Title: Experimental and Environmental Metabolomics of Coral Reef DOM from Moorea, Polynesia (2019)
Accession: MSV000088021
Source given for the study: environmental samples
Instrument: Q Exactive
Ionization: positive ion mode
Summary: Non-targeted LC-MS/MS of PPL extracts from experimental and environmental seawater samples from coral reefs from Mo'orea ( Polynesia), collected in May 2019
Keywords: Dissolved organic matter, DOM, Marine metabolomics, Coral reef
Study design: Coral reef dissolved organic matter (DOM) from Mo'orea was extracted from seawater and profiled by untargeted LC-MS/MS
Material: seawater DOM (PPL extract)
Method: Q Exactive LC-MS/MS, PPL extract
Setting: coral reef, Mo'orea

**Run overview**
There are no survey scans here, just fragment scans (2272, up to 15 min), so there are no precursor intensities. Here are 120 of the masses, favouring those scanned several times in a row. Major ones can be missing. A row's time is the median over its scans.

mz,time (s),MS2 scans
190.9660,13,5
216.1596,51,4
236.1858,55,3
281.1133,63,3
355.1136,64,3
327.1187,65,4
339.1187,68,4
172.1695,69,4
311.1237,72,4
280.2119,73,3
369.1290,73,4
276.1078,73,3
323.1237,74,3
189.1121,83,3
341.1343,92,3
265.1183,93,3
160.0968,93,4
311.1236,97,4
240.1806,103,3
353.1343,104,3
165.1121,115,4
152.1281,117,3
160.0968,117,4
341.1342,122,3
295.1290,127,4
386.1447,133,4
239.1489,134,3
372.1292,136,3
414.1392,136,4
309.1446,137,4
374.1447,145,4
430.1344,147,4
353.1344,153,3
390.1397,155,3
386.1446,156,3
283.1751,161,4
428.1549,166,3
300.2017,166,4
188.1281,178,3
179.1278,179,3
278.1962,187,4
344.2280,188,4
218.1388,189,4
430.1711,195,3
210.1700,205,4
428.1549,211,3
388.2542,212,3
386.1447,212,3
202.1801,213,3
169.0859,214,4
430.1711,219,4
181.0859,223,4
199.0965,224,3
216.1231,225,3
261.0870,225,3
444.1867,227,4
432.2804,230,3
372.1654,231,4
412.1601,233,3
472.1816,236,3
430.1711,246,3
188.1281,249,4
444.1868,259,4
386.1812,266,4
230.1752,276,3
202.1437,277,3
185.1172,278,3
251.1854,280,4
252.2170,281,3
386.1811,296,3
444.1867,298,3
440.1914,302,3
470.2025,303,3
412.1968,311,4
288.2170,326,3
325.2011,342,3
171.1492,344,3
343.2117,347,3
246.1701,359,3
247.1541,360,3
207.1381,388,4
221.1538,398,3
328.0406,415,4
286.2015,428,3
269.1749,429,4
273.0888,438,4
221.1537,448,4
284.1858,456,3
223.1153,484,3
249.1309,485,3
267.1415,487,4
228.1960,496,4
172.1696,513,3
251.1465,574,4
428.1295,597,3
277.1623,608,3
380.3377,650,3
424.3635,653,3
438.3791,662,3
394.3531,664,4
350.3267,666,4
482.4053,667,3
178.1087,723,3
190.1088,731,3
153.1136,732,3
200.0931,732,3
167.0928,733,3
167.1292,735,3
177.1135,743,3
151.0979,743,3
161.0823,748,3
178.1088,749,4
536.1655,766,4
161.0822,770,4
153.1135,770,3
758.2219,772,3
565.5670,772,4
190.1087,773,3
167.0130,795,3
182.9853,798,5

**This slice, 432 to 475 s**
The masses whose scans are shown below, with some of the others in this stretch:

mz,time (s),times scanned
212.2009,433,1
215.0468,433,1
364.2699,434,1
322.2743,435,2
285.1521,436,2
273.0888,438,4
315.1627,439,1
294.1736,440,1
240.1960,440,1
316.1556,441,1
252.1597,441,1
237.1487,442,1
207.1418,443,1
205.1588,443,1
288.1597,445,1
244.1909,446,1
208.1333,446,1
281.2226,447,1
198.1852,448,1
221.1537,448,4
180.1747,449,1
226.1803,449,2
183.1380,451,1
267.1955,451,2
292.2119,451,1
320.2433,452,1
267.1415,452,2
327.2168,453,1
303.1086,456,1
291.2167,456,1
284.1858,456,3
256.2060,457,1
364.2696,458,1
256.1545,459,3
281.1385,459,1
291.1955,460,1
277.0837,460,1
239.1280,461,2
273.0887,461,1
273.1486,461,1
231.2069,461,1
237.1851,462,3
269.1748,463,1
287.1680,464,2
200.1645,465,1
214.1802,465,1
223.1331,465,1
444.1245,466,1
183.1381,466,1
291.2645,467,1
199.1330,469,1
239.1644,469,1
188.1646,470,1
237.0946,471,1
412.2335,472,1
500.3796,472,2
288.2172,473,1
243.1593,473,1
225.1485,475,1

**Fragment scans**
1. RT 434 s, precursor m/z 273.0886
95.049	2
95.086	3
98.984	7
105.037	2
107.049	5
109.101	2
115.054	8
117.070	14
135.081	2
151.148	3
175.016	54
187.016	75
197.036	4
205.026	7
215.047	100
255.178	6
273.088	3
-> Tentative composition C12H18O5P+.
Peaks: 98.984 H4O4P+ | 107.049 C7H7O+ | 115.054 C9H7+ | 117.070 C9H9+ | 175.016 C6H8O4P+ (loss of C6H10O) | 187.016 C7H8O4P+ (loss of C5H10O) | 205.026 C7H10O5P+ (loss of C5H8) | 215.047 C9H12O4P+ (loss of C3H6O) | 273.088 C12H18O5P+ precursor

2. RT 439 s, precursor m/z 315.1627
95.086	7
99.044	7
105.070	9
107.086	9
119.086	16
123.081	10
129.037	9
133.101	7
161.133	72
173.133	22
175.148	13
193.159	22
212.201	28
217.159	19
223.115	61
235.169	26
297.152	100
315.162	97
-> C16H27O4S+; most likely C16H26O4S as [M+H]+. No structure assigned.
Peaks: 95.086 C7H11+ | 99.044 C5H7O2+ | 105.070 C8H9+ | 107.086 C8H11+ | 119.086 C9H11+ | 123.081 C8H11O+ | 129.037 C6H9OS+ | 133.101 C10H13+ | 161.133 C12H17+ | 173.133 C13H17+ | 175.148 C13H19+ | 193.159 C13H21O+ | 217.159 C15H21O+ | 223.115 C13H19OS+ (loss of C3H8O3) | 235.169 C15H23O2+ (loss of CH4O2S) | 297.152 C16H25O3S+ (loss of H2O) | 315.162 C16H27O4S+ precursor

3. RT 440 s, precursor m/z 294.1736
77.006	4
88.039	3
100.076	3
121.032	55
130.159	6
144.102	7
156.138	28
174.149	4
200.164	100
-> C13H28NO4S+; most likely C13H27NO4S as [M+H]+. No structure assigned.
Peaks: 77.006 C2H5OS+ | 121.032 C4H9O2S+ | 130.159 C8H20N+ | 144.102 C7H14NO2+ | 156.138 C9H18NO+ | 174.149 C9H20NO2+ | 200.164 C11H22NO2+ (loss of C2H6O2S)

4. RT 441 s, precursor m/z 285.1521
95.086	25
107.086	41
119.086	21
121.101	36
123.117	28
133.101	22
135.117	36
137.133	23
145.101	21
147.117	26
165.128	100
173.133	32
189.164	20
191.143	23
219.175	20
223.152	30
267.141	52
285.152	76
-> The ion is C15H25O3S+.
Peaks: 95.086 C7H11+ | 107.086 C8H11+ | 119.086 C9H11+ | 121.101 C9H13+ | 123.117 C9H15+ | 133.101 C10H13+ | 135.117 C10H15+ | 137.133 C10H17+ | 145.101 C11H13+ | 147.117 C11H15+ | 165.128 C11H17O+ | 173.133 C13H17+ | 189.164 C14H21+ (loss of CH4O3S) | 191.143 C13H19O+ (loss of C2H6O2S) | 219.175 C15H23O+ (loss of H2O2S) | 223.152 C14H23S+ (loss of CH2O3) | 267.141 C15H23O2S+ (loss of H2O) | 285.152 C15H25O3S+ precursor

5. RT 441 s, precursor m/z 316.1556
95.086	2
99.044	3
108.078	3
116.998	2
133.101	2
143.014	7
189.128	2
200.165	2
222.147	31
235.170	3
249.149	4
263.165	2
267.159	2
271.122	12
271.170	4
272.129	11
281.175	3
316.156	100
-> Appears at about the same time as scan 3, and the two masses fit one molecule, C13H27NO4S, as [M+H]+ there and [M+Na]+ here. That would make the ion C13H27NNaO4S+.
Peaks: 95.086 C7H11+ | 99.044 C5H7O2+ | 108.078 C5H11NNa+ | 116.998 C2H6NaO2S+ | 133.101 C10H13+ | 143.014 C4H8NaO2S+ | 200.165 C11H22NO2+ | 222.147 C11H21NNaO2+ (loss of C2H6O2S) | 272.129 C11H23NNaO3S+ (loss of C2H4O) | 316.156 C13H27NNaO4S+ precursor

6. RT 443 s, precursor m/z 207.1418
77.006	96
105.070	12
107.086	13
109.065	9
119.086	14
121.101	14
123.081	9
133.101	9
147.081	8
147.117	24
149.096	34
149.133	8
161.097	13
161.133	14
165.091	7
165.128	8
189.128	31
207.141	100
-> The ion is C10H23O2S+. This ion alone may not settle the call.

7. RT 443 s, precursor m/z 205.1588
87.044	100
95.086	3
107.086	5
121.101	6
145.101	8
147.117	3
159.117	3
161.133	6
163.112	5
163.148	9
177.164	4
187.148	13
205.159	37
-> The ion is C14H21O+. Some main peaks are unassigned, so the spectrum may be mixed.

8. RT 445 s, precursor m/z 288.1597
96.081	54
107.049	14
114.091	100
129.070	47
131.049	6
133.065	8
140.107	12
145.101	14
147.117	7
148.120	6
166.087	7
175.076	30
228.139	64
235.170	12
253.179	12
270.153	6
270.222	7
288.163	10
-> The ion is C17H22NO3+.
Peaks: 96.081 C6H10N+ | 107.049 C7H7O+ | 114.091 C6H12NO+ | 129.070 C10H9+ | 131.049 C9H7O+ | 133.065 C9H9O+ | 140.107 C8H14NO+ | 145.101 C11H13+ | 147.117 C11H15+ | 166.087 C9H12NO2+ | 175.076 C11H11O2+ | 228.139 C15H18NO+ (loss of C2H4O2)

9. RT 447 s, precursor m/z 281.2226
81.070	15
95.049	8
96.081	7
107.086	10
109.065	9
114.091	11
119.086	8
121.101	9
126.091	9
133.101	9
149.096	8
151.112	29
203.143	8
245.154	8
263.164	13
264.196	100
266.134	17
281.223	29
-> Tentative composition C16H29N2O2+.
Peaks: 81.070 C6H9+ | 95.049 C6H7O+ | 96.081 C6H10N+ | 107.086 C8H11+ | 109.065 C7H9O+ | 114.091 C6H12NO+ | 119.086 C9H11+ | 121.101 C9H13+ | 126.091 C7H12NO+ | 133.101 C10H13+ | 149.096 C10H13O+ | 151.112 C10H15O+ | 203.143 C14H19O+ | 264.196 C16H26NO2+ (loss of NH3) | 281.223 C16H29N2O2+ precursor

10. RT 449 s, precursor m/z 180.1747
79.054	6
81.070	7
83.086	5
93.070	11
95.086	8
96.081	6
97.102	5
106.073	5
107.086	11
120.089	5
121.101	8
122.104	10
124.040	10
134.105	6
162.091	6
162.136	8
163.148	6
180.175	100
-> The ion is C12H22N+. May be an in-source fragment.

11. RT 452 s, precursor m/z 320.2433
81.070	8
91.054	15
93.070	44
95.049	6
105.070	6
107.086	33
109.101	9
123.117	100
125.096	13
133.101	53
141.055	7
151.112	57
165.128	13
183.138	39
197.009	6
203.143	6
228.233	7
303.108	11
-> C16H34NO5+; most likely C16H30O5 as [M+NH4]+. No structure assigned.
Peaks: 81.070 C6H9+ | 91.054 C7H7+ | 93.070 C7H9+ | 95.049 C6H7O+ | 105.070 C8H9+ | 107.086 C8H11+ | 109.101 C8H13+ | 123.117 C9H15+ | 125.096 C8H13O+ | 133.101 C10H13+ | 141.055 C7H9O3+ | 151.112 C10H15O+ | 165.128 C11H17O+ | 203.143 C14H19O+ | 228.233 C14H30NO+ (loss of C2H4O4)

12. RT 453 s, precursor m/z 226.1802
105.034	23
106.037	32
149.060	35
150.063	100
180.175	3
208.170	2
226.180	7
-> The ion is C13H24NO2+. This scan alone may not settle the call. Some main peaks are unassigned, so the spectrum may be mixed.

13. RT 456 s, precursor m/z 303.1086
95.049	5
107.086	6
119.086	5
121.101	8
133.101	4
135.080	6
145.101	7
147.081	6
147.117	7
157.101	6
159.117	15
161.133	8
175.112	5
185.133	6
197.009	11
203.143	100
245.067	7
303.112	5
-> Ranked ion formulas (unconfirmed): C14H23O3S2+, score 0.51. If C14H23O3S2+: fragments: 245.067 C11H17O2S2+, 203.143 C14H19O+, 185.133 C14H17+, 175.112 C12H15O+, 161.133 C12H17+, 159.117 C12H15+, 157.101 C12H13+, 147.117 C11H15+, 147.081 C10H11O+, 145.101 C11H13+, 135.080 C9H11O+, 133.101 C10H13+, 121.101 C9H13+, 119.086 C9H11+, 107.086 C8H11+, 95.049 C6H7O+.

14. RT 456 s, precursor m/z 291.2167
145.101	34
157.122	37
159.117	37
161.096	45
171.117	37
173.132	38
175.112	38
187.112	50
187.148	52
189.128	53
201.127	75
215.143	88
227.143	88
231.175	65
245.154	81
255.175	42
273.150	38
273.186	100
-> Tentative composition C15H31O5+. This scan alone may not settle the call. Some main peaks are unassigned, so the spectrum may be mixed.

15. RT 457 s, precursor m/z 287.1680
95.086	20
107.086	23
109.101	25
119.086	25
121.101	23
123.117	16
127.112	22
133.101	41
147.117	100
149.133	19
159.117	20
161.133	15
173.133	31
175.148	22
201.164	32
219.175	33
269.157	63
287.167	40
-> C15H27O3S+; most likely C15H26O3S as [M+H]+. No structure assigned.
Peaks: 95.086 C7H11+ | 107.086 C8H11+ | 109.101 C8H13+ | 119.086 C9H11+ | 121.101 C9H13+ | 123.117 C9H15+ | 127.112 C8H15O+ | 133.101 C10H13+ | 147.117 C11H15+ | 149.133 C11H17+ | 159.117 C12H15+ | 161.133 C12H17+ | 173.133 C13H17+ | 175.148 C13H19+ | 201.164 C15H21+ | 219.175 C15H23O+ | 269.157 C15H25O2S+ (loss of H2O) | 287.167 C15H27O3S+ precursor

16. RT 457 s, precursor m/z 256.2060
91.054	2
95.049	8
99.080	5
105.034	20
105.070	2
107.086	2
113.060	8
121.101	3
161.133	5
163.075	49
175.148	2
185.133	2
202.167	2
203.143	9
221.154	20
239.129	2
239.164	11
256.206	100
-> By mass alone: 161.133 C12H17+, 121.101 C9H13+.

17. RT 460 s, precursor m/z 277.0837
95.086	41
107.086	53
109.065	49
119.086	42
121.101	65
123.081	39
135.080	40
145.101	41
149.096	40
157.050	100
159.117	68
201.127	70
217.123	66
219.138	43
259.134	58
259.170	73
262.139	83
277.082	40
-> By mass alone: 157.050 C7H9O4+, 149.096 C10H13O+, 135.080 C9H11O+, 123.081 C8H11O+, 121.101 C9H13+, 119.086 C9H11+, 109.065 C7H9O+, 107.086 C8H11+, 95.086 C7H11+.

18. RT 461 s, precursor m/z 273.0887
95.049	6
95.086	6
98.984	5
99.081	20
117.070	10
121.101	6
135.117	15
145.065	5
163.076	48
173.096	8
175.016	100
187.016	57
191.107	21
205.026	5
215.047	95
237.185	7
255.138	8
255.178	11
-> Tentative composition C12H18O5P+. This scan alone may not settle the call.
Peaks: 95.049 C6H7O+ | 95.086 C7H11+ | 98.984 H4O4P+ | 99.081 C6H11O+ | 117.070 C9H9+ | 121.101 C9H13+ | 135.117 C10H15+ | 145.065 C10H9O+ | 163.076 C10H11O2+ | 173.096 C12H13O+ | 175.016 C6H8O4P+ (loss of C6H10O) | 187.016 C7H8O4P+ (loss of C5H10O) | 191.107 C12H15O2+ (loss of H3O3P) | 205.026 C7H10O5P+ (loss of C5H8) | 215.047 C9H12O4P+ (loss of C3H6O)

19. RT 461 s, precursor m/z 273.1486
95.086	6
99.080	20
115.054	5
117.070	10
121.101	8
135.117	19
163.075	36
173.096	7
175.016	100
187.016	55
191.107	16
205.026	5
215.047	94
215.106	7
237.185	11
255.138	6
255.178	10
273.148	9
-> The ion is C17H21O3+. This scan alone may not settle the call. Some main peaks are unassigned, so the spectrum may be mixed.

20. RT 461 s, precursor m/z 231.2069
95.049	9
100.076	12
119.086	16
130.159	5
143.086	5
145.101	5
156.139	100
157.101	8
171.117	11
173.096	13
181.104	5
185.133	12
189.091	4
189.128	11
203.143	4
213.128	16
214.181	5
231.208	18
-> C12H27N2O2+; most likely C12H26N2O2 as [M+H]+. No structure assigned.
Candidates for C12H26N2O2 [M+H]+, with the chance of each: 1,1-dibutyl-3-(3-hydroxypropyl)urea, CCCCN(CCCC)C(=O)NCCCO, p=0.10 | other, p=0.90
Peaks: 95.049 C6H7O+ | 100.076 C5H10NO+ | 119.086 C9H11+ | 130.159 C8H20N+ | 156.139 C9H18NO+ (loss of C3H9NO) | 214.181 C12H24NO2+ (loss of NH3) | 231.208 C12H27N2O2+ precursor

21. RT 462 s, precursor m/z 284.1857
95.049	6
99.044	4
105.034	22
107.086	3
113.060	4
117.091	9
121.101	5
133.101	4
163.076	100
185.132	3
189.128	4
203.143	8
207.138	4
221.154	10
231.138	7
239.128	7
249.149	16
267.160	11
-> C15H26NO4+; most likely C15H22O4 as [M+NH4]+. No structure assigned.

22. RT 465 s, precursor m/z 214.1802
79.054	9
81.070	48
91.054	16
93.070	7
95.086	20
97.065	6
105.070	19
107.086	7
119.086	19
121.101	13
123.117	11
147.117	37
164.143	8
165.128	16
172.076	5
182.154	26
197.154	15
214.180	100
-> Comes out with scan 20, and the two masses fit one molecule, C12H26N2O2, as [M+H]+ there and [M+H-NH3]+ here. That would make the ion C12H24NO2+.
Peaks: 79.054 C6H7+ | 81.070 C6H9+ | 91.054 C7H7+ | 93.070 C7H9+ | 95.086 C7H11+ | 97.065 C6H9O+ | 105.070 C8H9+ | 107.086 C8H11+ | 119.086 C9H11+ | 121.101 C9H13+ | 123.117 C9H15+ (loss of C3H9NO2) | 147.117 C11H15+ | 164.143 C11H18N+ | 165.128 C11H17O+ | 182.154 C11H20NO+ (loss of CH4O) | 197.154 C12H21O2+ (loss of NH3) | 214.180 C12H24NO2+ precursor

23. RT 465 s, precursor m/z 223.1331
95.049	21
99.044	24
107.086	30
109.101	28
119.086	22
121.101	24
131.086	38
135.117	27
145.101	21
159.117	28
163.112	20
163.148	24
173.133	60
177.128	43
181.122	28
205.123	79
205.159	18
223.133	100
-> The ion is C13H19O3+.
Peaks: 95.049 C6H7O+ | 99.044 C5H7O2+ | 107.086 C8H11+ | 109.101 C8H13+ | 119.086 C9H11+ | 121.101 C9H13+ | 131.086 C10H11+ (loss of C3H8O3) | 135.117 C10H15+ (loss of C3H4O3) | 145.101 C11H13+ (loss of C2H6O3) | 159.117 C12H15+ (loss of CH2O2 + H2O) | 163.112 C11H15O+ (loss of C2H4O2) | 177.128 C12H17O+ (loss of CH2O2) | 181.122 C11H17O2+ (loss of C2H2O) | 205.123 C13H17O2+ (loss of H2O) | 223.133 C13H19O3+ precursor

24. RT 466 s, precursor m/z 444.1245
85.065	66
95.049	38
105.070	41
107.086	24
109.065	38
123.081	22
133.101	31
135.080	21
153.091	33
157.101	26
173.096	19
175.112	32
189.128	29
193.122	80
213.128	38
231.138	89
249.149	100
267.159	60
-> Ranked ion formulas (unconfirmed): C17H22N3O11+, score 0.41. By mass alone: 157.101 C12H13+, 153.091 C9H13O2+, 135.080 C9H11O+, 133.101 C10H13+, 123.081 C8H11O+, 109.065 C7H9O+, 107.086 C8H11+, 105.070 C8H9+, 95.049 C6H7O+, 85.065 C5H9O+.

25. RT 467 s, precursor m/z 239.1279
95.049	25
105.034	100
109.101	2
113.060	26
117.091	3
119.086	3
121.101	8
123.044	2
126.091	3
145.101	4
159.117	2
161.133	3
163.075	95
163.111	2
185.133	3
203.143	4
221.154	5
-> C13H19O4+; most likely C13H18O4 as [M+H]+. No structure assigned.
Peaks: 95.049 C6H7O+ | 105.034 C7H5O+ | 113.060 C6H9O2+ | 121.101 C9H13+ | 163.075 C10H11O2+ (loss of C3H8O2)

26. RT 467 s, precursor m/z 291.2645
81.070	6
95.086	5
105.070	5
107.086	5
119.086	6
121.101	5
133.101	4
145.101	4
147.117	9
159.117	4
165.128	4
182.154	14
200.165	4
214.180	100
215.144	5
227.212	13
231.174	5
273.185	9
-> Ranked ion formulas (unconfirmed): C15H35N2O3+, score 0.14. By mass alone: 81.070 C6H9+.

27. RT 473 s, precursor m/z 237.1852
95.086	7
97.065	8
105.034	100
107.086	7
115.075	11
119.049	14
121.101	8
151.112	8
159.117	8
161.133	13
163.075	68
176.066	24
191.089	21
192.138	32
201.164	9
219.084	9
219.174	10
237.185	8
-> The ion is C15H25O2+.

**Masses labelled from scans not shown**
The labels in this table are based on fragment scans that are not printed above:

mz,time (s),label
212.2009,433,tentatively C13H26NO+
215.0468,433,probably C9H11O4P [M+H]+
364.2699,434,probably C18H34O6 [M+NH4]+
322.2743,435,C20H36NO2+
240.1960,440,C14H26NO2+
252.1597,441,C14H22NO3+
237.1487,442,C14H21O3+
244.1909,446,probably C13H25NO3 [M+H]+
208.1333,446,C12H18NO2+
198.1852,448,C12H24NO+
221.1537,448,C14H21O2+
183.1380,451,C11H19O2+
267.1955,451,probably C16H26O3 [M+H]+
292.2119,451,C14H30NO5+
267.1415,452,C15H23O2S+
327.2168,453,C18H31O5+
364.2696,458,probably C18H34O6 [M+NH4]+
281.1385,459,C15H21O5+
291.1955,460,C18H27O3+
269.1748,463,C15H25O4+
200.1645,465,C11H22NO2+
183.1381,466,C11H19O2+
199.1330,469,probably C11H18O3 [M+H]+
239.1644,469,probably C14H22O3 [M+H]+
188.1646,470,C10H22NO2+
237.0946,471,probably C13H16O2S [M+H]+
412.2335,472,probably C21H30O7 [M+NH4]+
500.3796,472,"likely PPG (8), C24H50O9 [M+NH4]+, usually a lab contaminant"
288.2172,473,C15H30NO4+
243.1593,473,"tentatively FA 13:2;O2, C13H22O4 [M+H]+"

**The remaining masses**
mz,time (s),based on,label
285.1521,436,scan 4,C15H25O3S+
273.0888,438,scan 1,tentatively C12H18O5P+
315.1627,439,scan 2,probably C16H26O4S [M+H]+
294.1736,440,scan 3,probably C13H27NO4S [M+H]+
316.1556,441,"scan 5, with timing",probably [M+Na]+ of the molecule that gives 294.1736 (C13H27NO4S)
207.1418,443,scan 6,probably C10H23O2S+
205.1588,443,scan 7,probably C14H21O+ (the spectrum may be mixed)
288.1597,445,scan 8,C17H22NO3+
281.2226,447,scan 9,tentatively C16H29N2O2+
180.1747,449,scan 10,probably C12H22N+
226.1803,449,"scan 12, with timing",probably [M+H-H2O]+ of the molecule that gives 244.1909 (C13H25NO3)
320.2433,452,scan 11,probably C16H30O5 [M+NH4]+
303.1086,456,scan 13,unknown
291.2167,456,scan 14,tentatively C15H31O5+ (the spectrum may be mixed)
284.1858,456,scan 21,probably C15H22O4 [M+NH4]+
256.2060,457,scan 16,unknown
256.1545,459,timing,probably [M+NH4]+ of the molecule that gives 239.1280 (C13H18O4)
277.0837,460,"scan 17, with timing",probably [M+K]+ of the molecule that gives 239.1280 (C13H18O4)
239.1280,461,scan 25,probably C13H18O4 [M+H]+
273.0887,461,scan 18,tentatively C12H18O5P+
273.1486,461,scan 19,probably C17H21O3+ (the spectrum may be mixed)
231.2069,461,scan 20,probably C12H26N2O2 [M+H]+
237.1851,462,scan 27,probably C15H25O2+
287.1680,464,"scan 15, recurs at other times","probably C15H26O3S [M+H]+ (perhaps background, or a peak's tail)"
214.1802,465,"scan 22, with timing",probably [M+H-NH3]+ of the molecule that gives 231.2069 (C12H26N2O2)
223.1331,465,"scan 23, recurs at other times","C13H19O3+ (perhaps background, or a peak's tail)"
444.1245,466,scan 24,unknown
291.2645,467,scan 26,unknown
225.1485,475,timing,probably [M+H-H2O]+ of the molecule that gives 243.1593 (tentatively FA 13:2;O2)

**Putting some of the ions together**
- At 440 s, 2 masses probably come from one molecule, C13H27NO4S: 294.1736 [M+H]+ and 316.1556 [M+Na]+.
- At 446 s, 2 masses probably come from one molecule, C13H25NO3: 244.1909 [M+H]+ and 226.1803 [M+H-H2O]+.
- At 461 s, 3 masses probably come from one molecule, C13H18O4: 239.1280 [M+H]+, 256.1545 [M+NH4]+ and 277.0837 [M+K]+.
- At 461 s, 2 masses probably come from one molecule, C12H26N2O2: 231.2069 [M+H]+ and 214.1802 [M+H-NH3]+.
- At 473 s, 2 masses probably come from one molecule, tentatively FA 13:2;O2 (C13H22O4): 243.1593 [M+H]+ and 225.1485 [M+H-H2O]+.